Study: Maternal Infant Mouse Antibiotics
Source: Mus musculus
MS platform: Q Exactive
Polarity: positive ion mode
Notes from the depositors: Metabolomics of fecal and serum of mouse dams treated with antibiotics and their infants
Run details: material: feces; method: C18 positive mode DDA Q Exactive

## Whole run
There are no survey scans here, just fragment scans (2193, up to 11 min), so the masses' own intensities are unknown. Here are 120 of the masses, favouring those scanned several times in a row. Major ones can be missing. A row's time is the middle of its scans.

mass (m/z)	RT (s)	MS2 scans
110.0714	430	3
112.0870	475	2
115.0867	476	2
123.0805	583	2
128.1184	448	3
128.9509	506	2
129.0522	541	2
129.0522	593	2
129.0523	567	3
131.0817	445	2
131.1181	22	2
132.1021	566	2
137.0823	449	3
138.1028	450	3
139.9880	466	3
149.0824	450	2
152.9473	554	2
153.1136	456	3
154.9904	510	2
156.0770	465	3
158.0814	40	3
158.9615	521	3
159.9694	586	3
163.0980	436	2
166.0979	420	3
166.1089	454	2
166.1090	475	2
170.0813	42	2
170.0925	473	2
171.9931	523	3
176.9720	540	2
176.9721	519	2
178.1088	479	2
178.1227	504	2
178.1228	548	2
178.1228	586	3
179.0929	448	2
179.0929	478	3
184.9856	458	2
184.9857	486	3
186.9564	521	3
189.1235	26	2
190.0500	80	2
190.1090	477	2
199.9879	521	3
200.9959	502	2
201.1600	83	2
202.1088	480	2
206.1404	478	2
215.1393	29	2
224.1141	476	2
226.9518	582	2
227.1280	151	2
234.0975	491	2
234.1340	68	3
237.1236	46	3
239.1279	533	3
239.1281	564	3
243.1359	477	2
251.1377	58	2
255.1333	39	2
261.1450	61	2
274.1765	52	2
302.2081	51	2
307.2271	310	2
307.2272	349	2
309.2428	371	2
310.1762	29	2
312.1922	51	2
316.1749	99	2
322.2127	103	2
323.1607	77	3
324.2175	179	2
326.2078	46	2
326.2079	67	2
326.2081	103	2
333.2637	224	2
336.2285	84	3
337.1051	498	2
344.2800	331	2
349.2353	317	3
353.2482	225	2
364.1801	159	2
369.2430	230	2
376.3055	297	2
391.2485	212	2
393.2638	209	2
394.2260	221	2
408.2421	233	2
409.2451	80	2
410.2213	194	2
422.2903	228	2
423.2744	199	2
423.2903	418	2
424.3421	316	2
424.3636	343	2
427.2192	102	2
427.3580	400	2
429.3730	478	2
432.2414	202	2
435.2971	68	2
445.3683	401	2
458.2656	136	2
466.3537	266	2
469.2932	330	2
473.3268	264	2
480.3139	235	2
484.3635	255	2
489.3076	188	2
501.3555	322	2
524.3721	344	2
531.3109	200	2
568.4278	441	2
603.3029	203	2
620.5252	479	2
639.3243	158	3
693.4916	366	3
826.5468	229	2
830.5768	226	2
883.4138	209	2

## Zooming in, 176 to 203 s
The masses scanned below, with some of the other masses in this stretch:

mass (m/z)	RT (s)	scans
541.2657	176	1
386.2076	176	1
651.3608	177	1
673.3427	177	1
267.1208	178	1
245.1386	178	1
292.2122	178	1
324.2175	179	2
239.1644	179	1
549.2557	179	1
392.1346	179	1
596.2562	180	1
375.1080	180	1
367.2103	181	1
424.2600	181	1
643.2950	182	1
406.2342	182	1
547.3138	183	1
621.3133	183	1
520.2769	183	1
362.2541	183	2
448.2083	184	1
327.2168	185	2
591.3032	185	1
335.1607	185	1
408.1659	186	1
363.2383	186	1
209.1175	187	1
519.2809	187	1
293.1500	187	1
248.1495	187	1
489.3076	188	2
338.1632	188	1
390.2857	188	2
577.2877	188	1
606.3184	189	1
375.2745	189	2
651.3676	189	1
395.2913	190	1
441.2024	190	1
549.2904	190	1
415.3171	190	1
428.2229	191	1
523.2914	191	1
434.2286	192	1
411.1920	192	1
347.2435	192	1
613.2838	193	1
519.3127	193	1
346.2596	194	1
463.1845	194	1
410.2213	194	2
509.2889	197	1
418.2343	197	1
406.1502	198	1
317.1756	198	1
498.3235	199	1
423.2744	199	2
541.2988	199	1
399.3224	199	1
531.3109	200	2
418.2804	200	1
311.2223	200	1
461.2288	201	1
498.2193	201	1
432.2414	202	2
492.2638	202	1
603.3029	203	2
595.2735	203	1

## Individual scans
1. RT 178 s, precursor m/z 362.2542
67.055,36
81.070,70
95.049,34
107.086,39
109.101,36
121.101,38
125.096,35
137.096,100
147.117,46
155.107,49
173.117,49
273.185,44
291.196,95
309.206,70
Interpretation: Ion C18H36NO6+, likely [M+NH4]+ of C18H32O6; structure open. Estimated probability 0.99.
Fragment ions:
- 67.055 = C5H7+
- 81.070 = C6H9+
- 95.049 = C6H7O+
- 107.086 = C8H11+
- 109.101 = C8H13+
- 125.096 = C8H13O+
- 137.096 = C9H13O+
- 147.117 = C11H15+
- 155.107 = C9H15O2+
- 173.117 = C9H17O3+
- 273.185 = C18H25O2+
- 291.196 = C18H27O3+
- 309.206 = C18H29O4+ (loss of 2 H2O + NH3)
Chance of each structure for C18H32O6 [M+NH4]+:
- delta14-10-PhytoF, CCC(O)C=CC1OC(C(O)CCCCCCCC(=O)O)CC1O, p=0.13
- delta14-9-PhytoF, CCC(O)C=CC(O)C1CC(O)C(CCCCCCCC(=O)O)O1, p=0.09
- delta10-13-PhytoF, CCC1OC(C(O)C=CC(O)CCCCCCCC(=O)O)CC1O, p=0.04
- FA 18:2+4O, CCC(O)C1CC(O)C(C=CC(O)CCCCCCCC(=O)O)O1, p=0.04
- not listed, p=0.70

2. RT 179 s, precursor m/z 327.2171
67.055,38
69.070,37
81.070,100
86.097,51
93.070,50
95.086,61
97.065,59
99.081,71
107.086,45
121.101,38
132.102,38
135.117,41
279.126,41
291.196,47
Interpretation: Neutral losses: 2 H2O to 291.196. Small ions: 135.117 C10H15+, 132.102 C6H14NO2+, 107.086 C8H11+, 99.081 C6H11O+, 97.065 C6H9O+, 95.086 C7H11+, 93.070 C7H9+, 86.097 C5H12N+, 81.070 C6H9+, 69.070 C5H9+, 67.055 C5H7+. Possible markers: 86.097 (leucine or isoleucine immonium). No formula scored well. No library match.

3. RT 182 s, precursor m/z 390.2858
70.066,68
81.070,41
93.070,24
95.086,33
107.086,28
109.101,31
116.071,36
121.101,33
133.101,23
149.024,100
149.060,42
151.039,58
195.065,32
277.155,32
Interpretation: Ion formula probably C20H40NO6+. A better scan would help confirm this. Estimated probability 0.86.
Fragment ions:
- 81.070 = C6H9+
- 93.070 = C7H9+
- 95.086 = C7H11+
- 107.086 = C8H11+
- 109.101 = C8H13+
- 133.101 = C10H13+
- 149.024 = C8H5O3+
- 149.060 = C9H9O2+
- 151.039 = C8H7O3+
- 195.065 = C10H11O4+

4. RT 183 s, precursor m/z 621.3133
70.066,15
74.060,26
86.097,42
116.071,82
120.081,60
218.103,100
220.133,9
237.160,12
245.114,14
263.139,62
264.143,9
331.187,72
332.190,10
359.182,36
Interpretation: Ion C30H45N4O10+, likely [M+H]+ of C30H44N4O10; structure open. Estimated probability 0.80.
Fragment ions:
- 70.066 = C4H8N+
- 74.060 = C3H8NO+
- 86.097 = C5H12N+
- 116.071 = C5H10NO2+
- 120.081 = C8H10N+
- 218.103 = C9H16NO5+
- 220.133 = C13H18NO2+
- 237.160 = C13H21N2O2+
- 245.114 = C10H17N2O5+
- 263.139 = C14H19N2O3+
- 331.187 = C15H27N2O6+
- 359.182 = C16H27N2O7+

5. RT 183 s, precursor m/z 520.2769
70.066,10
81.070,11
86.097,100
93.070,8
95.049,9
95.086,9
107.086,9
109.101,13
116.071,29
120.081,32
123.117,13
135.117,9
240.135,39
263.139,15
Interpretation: Ion C25H38N5O7+, likely [M+H]+ of C25H37N5O7; structure open. Estimated probability 0.99.
Fragment ions:
- 70.066 = C4H8N+
- 81.070 = C6H9+
- 86.097 = C5H12N+
- 93.070 = C7H9+
- 95.049 = C6H7O+
- 95.086 = C7H11+
- 107.086 = C8H11+
- 109.101 = C8H13+
- 116.071 = C5H10NO2+
- 120.081 = C8H10N+
- 123.117 = C9H15+
- 135.117 = C10H15+
- 240.135 = C11H18N3O3+
- 263.139 = C14H19N2O3+

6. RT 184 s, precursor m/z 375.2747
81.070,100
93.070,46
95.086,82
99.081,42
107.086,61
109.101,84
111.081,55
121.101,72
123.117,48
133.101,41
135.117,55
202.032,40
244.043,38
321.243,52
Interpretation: Neutral losses: 3 H2O to 321.243. Small ions: 135.117 C10H15+, 133.101 C10H13+, 123.117 C9H15+, 111.081 C7H11O+, 109.101 C8H13+, 107.086 C8H11+, 99.081 C6H11O+, 95.086 C7H11+, 93.070 C7H9+, 81.070 C6H9+. No formula scored well. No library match.

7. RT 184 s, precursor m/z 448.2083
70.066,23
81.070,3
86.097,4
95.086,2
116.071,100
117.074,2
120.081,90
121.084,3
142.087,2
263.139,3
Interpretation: Ion C22H30N3O7+, likely [M+H]+ of C22H29N3O7; structure open. Estimated probability 0.89.
Fragment ions:
- 70.066 = C4H8N+
- 116.071 = C5H10NO2+
- 120.081 = C8H10N+

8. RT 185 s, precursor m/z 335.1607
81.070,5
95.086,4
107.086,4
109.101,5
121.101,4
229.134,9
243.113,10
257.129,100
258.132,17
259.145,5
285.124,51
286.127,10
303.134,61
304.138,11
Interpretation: Ion C17H23N2O5+, likely [M+H]+ of C17H22N2O5; structure open. Estimated probability 0.97.
Fragment ions:
- 81.070 = C6H9+
- 95.086 = C7H11+
- 109.101 = C8H13+
- 229.134 = C14H17N2O+
- 243.113 = C14H15N2O2+ (loss of C3H8O3)
- 257.129 = C15H17N2O2+ (loss of C2H6O3)
- 259.145 = C15H19N2O2+ (loss of C2H4O3)
- 285.124 = C16H17N2O3+
- 303.134 = C16H19N2O4+ (loss of CH4O)

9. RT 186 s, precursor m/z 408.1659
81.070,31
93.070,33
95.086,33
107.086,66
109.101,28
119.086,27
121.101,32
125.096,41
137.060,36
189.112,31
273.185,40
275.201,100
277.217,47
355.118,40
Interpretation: Ion C20H26NO8+, likely [M+NH4]+ of C20H22O8; structure open. Estimated probability 0.82.
Fragment ions:
- 81.070 = C6H9+
- 93.070 = C7H9+
- 95.086 = C7H11+
- 107.086 = C8H11+
- 109.101 = C8H13+
- 119.086 = C9H11+
- 125.096 = C8H13O+
- 137.060 = C8H9O2+
- 189.112 = C9H17O4+
- 273.185 = C18H25O2+
- 355.118 = C20H19O6+ (loss of 2 H2O + NH3)

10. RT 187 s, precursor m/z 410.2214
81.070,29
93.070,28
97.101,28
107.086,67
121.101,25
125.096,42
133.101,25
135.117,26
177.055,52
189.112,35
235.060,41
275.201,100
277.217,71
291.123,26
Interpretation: Small ions: 135.117 C10H15+, 133.101 C10H13+, 125.096 C8H13O+, 107.086 C8H11+, 97.101 C7H13+, 93.070 C7H9+, 81.070 C6H9+. No formula scored well. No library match.

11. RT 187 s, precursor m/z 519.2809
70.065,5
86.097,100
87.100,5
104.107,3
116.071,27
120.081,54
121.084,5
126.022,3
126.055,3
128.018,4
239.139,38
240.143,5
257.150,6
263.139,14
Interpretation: Ion formula probably C26H39N4O7+. Estimated probability 0.80. Likely class: Carboxylic acids and derivatives.
Fragment ions:
- 70.065 = C4H8N+
- 86.097 = C5H12N+
- 116.071 = C5H10NO2+
- 120.081 = C8H10N+
- 239.139 = C12H19N2O3+
- 257.150 = C12H21N2O4+
- 263.139 = C14H19N2O3+

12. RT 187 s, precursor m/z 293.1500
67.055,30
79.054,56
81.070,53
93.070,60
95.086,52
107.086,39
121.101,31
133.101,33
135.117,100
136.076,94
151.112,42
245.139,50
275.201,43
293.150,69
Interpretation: Ion formula probably C15H21N2O4+. Another ion of the same compound would help confirm this. Estimated probability 0.75.
Fragment ions:
- 67.055 = C5H7+
- 79.054 = C6H7+
- 81.070 = C6H9+
- 93.070 = C7H9+
- 95.086 = C7H11+
- 107.086 = C8H11+
- 133.101 = C10H13+
- 135.117 = C10H15+
- 136.076 = C8H10NO+
- 151.112 = C10H15O+
- 293.150 = precursor

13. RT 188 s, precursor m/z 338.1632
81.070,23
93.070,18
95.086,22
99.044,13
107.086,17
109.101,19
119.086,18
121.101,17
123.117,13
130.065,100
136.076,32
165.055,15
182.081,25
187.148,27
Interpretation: Ion formula probably C14H28NO6S+. The call may need more than this one scan. Estimated probability 0.58.
Fragment ions:
- 81.070 = C6H9+
- 93.070 = C7H9+
- 95.086 = C7H11+
- 99.044 = C5H7O2+
- 107.086 = C8H11+
- 109.101 = C8H13+
- 119.086 = C9H11+
- 123.117 = C9H15+
- 130.065 = C9H8N+
- 136.076 = C8H10NO+
- 165.055 = C9H9O3+
- 182.081 = C9H12NO3+
Chance of each structure for C14H27NO6S [M+H]+:
- O=C(O)CCCCCCCCCCC(=O)NCCS(=O)(=O)O (in silico), p=0.10
- not listed, p=0.90

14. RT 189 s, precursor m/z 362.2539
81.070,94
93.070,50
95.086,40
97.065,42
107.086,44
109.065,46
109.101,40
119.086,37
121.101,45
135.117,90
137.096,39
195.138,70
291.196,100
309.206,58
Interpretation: Ion C18H36NO6+, likely [M+NH4]+ of C18H32O6; structure open. Estimated probability 0.96.
Fragment ions:
- 81.070 = C6H9+
- 93.070 = C7H9+
- 95.086 = C7H11+
- 97.065 = C6H9O+
- 107.086 = C8H11+
- 109.065 = C7H9O+
- 109.101 = C8H13+
- 119.086 = C9H11+
- 135.117 = C10H15+
- 137.096 = C9H13O+
- 195.138 = C12H19O2+
- 291.196 = C18H27O3+
- 309.206 = C18H29O4+ (loss of 2 H2O + NH3)
Chance of each structure for C18H32O6 [M+NH4]+:
- delta14-10-PhytoF, CCC(O)C=CC1OC(C(O)CCCCCCCC(=O)O)CC1O, p=0.13
- delta14-9-PhytoF, CCC(O)C=CC(O)C1CC(O)C(CCCCCCCC(=O)O)O1, p=0.09
- delta10-13-PhytoF, CCC1OC(C(O)C=CC(O)CCCCCCCC(=O)O)CC1O, p=0.04
- FA 18:2+4O, CCC(O)C1CC(O)C(C=CC(O)CCCCCCCC(=O)O)O1, p=0.04
- not listed, p=0.70

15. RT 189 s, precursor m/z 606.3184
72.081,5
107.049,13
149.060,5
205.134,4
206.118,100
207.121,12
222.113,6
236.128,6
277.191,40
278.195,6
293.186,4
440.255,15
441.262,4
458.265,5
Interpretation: Ion formula probably C34H44N3O7+. Estimated probability 0.62.
Fragment ions:
- 72.081 = C4H10N+
- 107.049 = C7H7O+
- 149.060 = C9H9O2+
- 205.134 = C12H17N2O+
- 206.118 = C12H16NO2+
- 222.113 = C12H16NO3+
- 236.128 = C13H18NO3+
- 277.191 = C16H25N2O2+
- 293.186 = C16H25N2O3+
- 440.255 = C25H34N3O4+
- 458.265 = C25H36N3O5+
Chance of each structure for C34H43N3O7 [M+H]+:
- O=C(CCc1ccc(O)cc1)NCCCCN(CCCNC(=O)CCc1ccc(O)cc1)C(=O)CCc1ccc(O)c(O)c1 (in silico), p=0.06
- O=C(CCc1ccc(O)c(O)c1)NCCCCN(CCCNC(=O)CCc1ccc(O)cc1)C(=O)CCc1ccc(O)cc1 (in silico), p=0.04
- not listed, p=0.90

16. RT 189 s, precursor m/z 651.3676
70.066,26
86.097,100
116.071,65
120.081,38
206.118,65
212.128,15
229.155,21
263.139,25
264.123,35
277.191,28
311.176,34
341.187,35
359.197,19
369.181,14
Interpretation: Small ions: 120.081 C8H10N+, 116.071 C5H10NO2+, 86.097 C5H12N+, 70.066 C4H8N+. Possible markers: 120.081 (phenylalanine immonium), 86.097 (leucine or isoleucine immonium), 70.066 (proline immonium). No formula scored well. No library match.

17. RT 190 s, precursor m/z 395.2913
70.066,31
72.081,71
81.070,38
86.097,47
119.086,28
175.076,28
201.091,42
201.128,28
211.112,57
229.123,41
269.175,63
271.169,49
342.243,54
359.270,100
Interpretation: Ion C22H39N2O4+, likely [M+H]+ of C22H38N2O4; structure open. Estimated probability 0.73.
Fragment ions:
- 70.066 = C4H8N+
- 72.081 = C4H10N+
- 81.070 = C6H9+
- 86.097 = C5H12N+
- 119.086 = C9H11+
- 175.076 = C11H11O2+
- 201.091 = C13H13O2+
- 201.128 = C14H17O+
- 211.112 = C15H15O+
- 269.175 = C15H25O4+
- 342.243 = C22H32NO2+ (loss of 2 H2O + NH3)
- 359.270 = C22H35N2O2+ (loss of 2 H2O)

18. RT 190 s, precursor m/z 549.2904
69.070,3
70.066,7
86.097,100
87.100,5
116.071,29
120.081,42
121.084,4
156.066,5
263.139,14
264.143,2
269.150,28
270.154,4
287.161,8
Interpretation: Small ions: 156.066 C7H10NO3+, 120.081 C8H10N+, 116.071 C5H10NO2+, 86.097 C5H12N+, 70.066 C4H8N+. Possible markers: 120.081 (phenylalanine immonium), 86.097 (leucine or isoleucine immonium). No formula scored well. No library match.

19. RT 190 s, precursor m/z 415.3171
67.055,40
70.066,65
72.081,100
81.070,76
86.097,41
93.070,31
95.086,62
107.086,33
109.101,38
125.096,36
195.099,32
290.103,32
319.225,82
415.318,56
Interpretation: Ion C22H43N2O5+, likely [M+H]+ of C22H42N2O5; structure open. A better scan would help confirm this. Estimated probability 0.81.
Fragment ions:
- 67.055 = C5H7+
- 70.066 = C4H8N+
- 72.081 = C4H10N+
- 81.070 = C6H9+
- 86.097 = C5H12N+
- 93.070 = C7H9+
- 95.086 = C7H11+
- 107.086 = C8H11+
- 109.101 = C8H13+
- 125.096 = C8H13O+
- 415.318 = precursor

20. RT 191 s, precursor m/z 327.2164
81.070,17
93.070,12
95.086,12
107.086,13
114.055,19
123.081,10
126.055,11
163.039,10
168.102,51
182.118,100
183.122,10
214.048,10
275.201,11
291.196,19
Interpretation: The ion is C18H31O5+. A better scan would help confirm this. Much of the strong signal is not assigned to this ion.

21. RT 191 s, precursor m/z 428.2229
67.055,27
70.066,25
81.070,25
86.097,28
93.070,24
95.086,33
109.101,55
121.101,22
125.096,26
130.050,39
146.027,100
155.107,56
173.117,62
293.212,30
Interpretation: Small ions: 173.117 C9H17O3+, 155.107 C9H15O2+, 130.050 C5H8NO3+, 125.096 C8H13O+, 109.101 C8H13+, 95.086 C7H11+, 93.070 C7H9+, 86.097 C5H12N+, 81.070 C6H9+, 70.066 C4H8N+, 67.055 C5H7+. Possible markers: 86.097 (leucine or isoleucine immonium), 70.066 (proline immonium). No formula scored well. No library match.

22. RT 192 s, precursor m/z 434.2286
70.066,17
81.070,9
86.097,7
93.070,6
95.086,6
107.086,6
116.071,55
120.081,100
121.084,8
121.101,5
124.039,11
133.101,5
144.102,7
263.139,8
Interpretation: Ion C22H32N3O6+, likely [M+H]+ of C22H31N3O6; structure open. Estimated probability 0.98.
Fragment ions:
- 70.066 = C4H8N+
- 81.070 = C6H9+
- 86.097 = C5H12N+
- 93.070 = C7H9+
- 95.086 = C7H11+
- 107.086 = C8H11+
- 116.071 = C5H10NO2+
- 120.081 = C8H10N+
- 124.039 = C6H6NO2+
- 133.101 = C10H13+
- 144.102 = C7H14NO2+
- 263.139 = C14H19N2O3+

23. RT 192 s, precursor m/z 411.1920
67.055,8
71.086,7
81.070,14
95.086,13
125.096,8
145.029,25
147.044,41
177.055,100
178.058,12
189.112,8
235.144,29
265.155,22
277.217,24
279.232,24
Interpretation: [M+H]+ of C23H26N2O5; best candidate, uncertain: COc1cc(C=CC(=O)NCCCCNC(=O)C=Cc2ccc(O)cc2)ccc1O. Estimated probability 0.70. Likely class: Cinnamic acids and derivatives.
Fragment ions:
- 67.055 = C5H7+
- 71.086 = C5H11+
- 81.070 = C6H9+
- 95.086 = C7H11+
- 125.096 = C8H13O+
- 145.029 = C9H5O2+
- 147.044 = C9H7O2+
- 177.055 = C10H9O3+
- 189.112 = C9H17O4+
- 235.144 = C13H19N2O2+
- 265.155 = C14H21N2O3+
Chance of each structure for C23H26N2O5 [M+H]+:
- COc1cc(C=CC(=O)NCCCCNC(=O)C=Cc2ccc(O)cc2)ccc1O, p=0.70
- Coumaroyl feruloylputrescine, COc1cc(C=CC(=O)N(CCCCN)C(=O)C=Cc2ccc(O)cc2)ccc1O, p=0.04
- not listed, p=0.26

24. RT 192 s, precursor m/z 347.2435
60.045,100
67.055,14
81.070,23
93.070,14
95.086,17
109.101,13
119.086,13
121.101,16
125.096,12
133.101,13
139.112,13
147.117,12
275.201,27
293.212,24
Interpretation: Ion formula probably C18H35O6+. Estimated probability 0.76.
Fragment ions:
- 67.055 = C5H7+
- 81.070 = C6H9+
- 93.070 = C7H9+
- 95.086 = C7H11+
- 109.101 = C8H13+
- 119.086 = C9H11+
- 125.096 = C8H13O+
- 133.101 = C10H13+
- 139.112 = C9H15O+
- 147.117 = C11H15+
- 275.201 = C18H27O2+
- 293.212 = C18H29O3+ (loss of 3 H2O)

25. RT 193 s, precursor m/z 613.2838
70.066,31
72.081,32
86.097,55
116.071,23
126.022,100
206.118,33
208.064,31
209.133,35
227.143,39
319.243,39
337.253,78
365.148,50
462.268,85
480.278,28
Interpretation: Tentatively 3-Sulfocholyltaurine, CC(CCC(=O)NCCS(=O)(=O)O)C1CCC2C3C(O)CC4CC(OS(=O)(=O)O)CCC4(C)C3CC(O)C12C or a related isomer (C26H45NO10S2, [M+NH4]+). Estimated probability 0.51. Likely class: Steroids and steroid derivatives.
Fragment ions:
- 70.066 = C4H8N+
- 72.081 = C4H10N+
- 86.097 = C5H12N+
- 116.071 = C5H10NO2+
- 126.022 = C2H8NO3S+
- 206.118 = C12H16NO2+
- 208.064 = C7H14NO4S+
- 227.143 = C16H19O+
Chance of each structure for C26H45NO10S2 [M+NH4]+:
- 3-Sulfocholyltaurine, CC(CCC(=O)NCCS(=O)(=O)O)C1CCC2C3C(O)CC4CC(OS(=O)(=O)O)CCC4(C)C3CC(O)C12C, p=0.39
- CC(CCC(=O)NCCS(=O)(=O)O)C1CCC2C3C(OS(=O)(=O)O)CC4CC(O)CCC4(C)C3CC(O)C12C, p=0.04
- not listed, p=0.57

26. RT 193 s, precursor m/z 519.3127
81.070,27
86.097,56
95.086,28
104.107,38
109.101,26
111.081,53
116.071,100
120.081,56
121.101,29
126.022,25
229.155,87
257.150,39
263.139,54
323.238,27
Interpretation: Small ions: 120.081 C8H10N+, 116.071 C5H10NO2+, 111.081 C7H11O+, 109.101 C8H13+, 104.107 C5H14NO+, 95.086 C7H11+, 86.097 C5H12N+, 81.070 C6H9+. Possible markers: 120.081 (phenylalanine immonium), 104.107 (choline), 86.097 (leucine or isoleucine immonium). No formula scored well. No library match.

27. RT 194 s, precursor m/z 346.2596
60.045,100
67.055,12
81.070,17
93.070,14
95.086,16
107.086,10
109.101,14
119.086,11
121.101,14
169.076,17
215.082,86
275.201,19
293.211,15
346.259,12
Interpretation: Ion formula probably C18H36NO5+. Estimated probability 0.74.
Fragment ions:
- 60.045 = C2H6NO+
- 67.055 = C5H7+
- 81.070 = C6H9+
- 93.070 = C7H9+
- 95.086 = C7H11+
- 107.086 = C8H11+
- 109.101 = C8H13+
- 119.086 = C9H11+
- 275.201 = C18H27O2+
- 293.211 = C18H29O3+ (loss of 2 H2O + NH3)
- 346.259 = precursor

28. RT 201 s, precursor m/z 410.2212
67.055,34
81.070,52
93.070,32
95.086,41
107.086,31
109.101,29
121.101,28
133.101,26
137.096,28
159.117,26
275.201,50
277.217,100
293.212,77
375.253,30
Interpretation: Ion formula probably C18H36NO7S+. A better scan would help confirm this. Estimated probability 0.87.
Fragment ions:
- 67.055 = C5H7+
- 81.070 = C6H9+
- 93.070 = C7H9+
- 95.086 = C7H11+
- 107.086 = C8H11+
- 109.101 = C8H13+
- 133.101 = C10H13+
- 137.096 = C9H13O+
- 159.117 = C12H15+

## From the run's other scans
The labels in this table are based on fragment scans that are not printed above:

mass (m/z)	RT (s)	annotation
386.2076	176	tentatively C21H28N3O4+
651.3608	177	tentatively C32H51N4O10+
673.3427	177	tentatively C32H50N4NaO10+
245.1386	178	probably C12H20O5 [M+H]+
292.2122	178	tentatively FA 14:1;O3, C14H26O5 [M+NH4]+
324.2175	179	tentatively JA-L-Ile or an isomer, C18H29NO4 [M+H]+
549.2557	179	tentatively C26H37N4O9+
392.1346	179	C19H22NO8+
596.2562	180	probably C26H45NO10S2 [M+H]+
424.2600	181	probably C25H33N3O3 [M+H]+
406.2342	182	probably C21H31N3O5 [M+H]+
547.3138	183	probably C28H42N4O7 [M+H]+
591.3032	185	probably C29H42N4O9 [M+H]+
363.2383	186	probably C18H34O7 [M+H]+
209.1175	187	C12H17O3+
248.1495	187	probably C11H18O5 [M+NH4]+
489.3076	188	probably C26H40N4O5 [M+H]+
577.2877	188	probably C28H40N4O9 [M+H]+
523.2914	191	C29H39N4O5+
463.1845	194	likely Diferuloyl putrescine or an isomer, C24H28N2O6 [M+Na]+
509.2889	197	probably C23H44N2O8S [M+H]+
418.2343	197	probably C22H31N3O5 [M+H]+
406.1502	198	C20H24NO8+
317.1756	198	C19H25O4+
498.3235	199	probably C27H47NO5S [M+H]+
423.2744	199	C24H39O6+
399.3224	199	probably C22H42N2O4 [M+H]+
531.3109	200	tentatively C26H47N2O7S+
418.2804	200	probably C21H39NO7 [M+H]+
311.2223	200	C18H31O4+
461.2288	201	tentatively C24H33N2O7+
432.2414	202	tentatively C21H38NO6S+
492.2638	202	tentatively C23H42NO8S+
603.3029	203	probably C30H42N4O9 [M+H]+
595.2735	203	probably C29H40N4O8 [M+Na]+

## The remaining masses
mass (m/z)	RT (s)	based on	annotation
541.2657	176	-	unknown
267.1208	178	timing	probably [M+Na]+ of the molecule that gives 245.1386 (C12H20O5)
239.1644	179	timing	probably [M+H-2H2O]+ of the molecule that gives 292.2122 (tentatively FA 14:1;O3)
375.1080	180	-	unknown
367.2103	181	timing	probably [M+Na]+ of the molecule that gives 362.2541 (C18H32O6)
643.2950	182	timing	probably [M+Na]+ of the molecule that gives 621.3133 (C30H44N4O10)
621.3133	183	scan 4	probably C30H44N4O10 [M+H]+
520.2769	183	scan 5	probably C25H37N5O7 [M+H]+
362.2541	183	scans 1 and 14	probably C18H32O6 [M+NH4]+
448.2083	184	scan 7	probably C22H29N3O7 [M+H]+
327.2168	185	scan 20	probably C18H31O5+ (the spectrum may be mixed)
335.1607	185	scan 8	probably C17H22N2O5 [M+H]+
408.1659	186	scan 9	probably C20H22O8 [M+NH4]+
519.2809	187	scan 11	tentatively C26H39N4O7+
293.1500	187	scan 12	tentatively C15H21N2O4+
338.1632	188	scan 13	tentatively C14H28NO6S+
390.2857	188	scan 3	tentatively C20H40NO6+
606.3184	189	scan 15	tentatively C34H44N3O7+
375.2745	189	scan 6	unknown
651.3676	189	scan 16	unknown
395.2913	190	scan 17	probably C22H38N2O4 [M+H]+
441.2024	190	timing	probably [M+H]+ of the molecule that gives 463.1845 (likely Diferuloyl putrescine or an isomer)
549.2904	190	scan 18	unknown
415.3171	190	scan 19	probably C22H42N2O5 [M+H]+
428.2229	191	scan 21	unknown
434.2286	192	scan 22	probably C22H31N3O6 [M+H]+
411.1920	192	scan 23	tentatively COc1cc(C=CC(=O)NCCCCNC(=O)C=Cc2ccc(O)cc2)ccc1O, C23H26N2O5 [M+H]+
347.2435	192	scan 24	tentatively C18H35O6+
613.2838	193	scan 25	tentatively 3-Sulfocholyltaurine or an isomer, C26H45NO10S2 [M+NH4]+
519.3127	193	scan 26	unknown
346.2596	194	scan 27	tentatively C18H36NO5+
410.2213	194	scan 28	tentatively C18H36NO7S+
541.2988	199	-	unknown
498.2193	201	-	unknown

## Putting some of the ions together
- At 178 s, 2 masses probably come from one molecule, C12H20O5: 245.1386 [M+H]+ and 267.1208 [M+Na]+.
- At 178 s, 2 masses probably come from one molecule, tentatively FA 14:1;O3 (C14H26O5): 292.2122 [M+NH4]+ and 239.1644 [M+H-2H2O]+.
- At 183 s, 2 masses probably come from one molecule, C30H44N4O10: 621.3133 [M+H]+ and 643.2950 [M+Na]+.
- At 183 s, 2 masses probably come from one molecule, C18H32O6: 362.2541 [M+NH4]+ and 367.2103 [M+Na]+.
- At 194 s, 2 masses probably come from one molecule, likely Diferuloyl putrescine or an isomer (C24H28N2O6): 463.1845 [M+Na]+ and 441.2024 [M+H]+.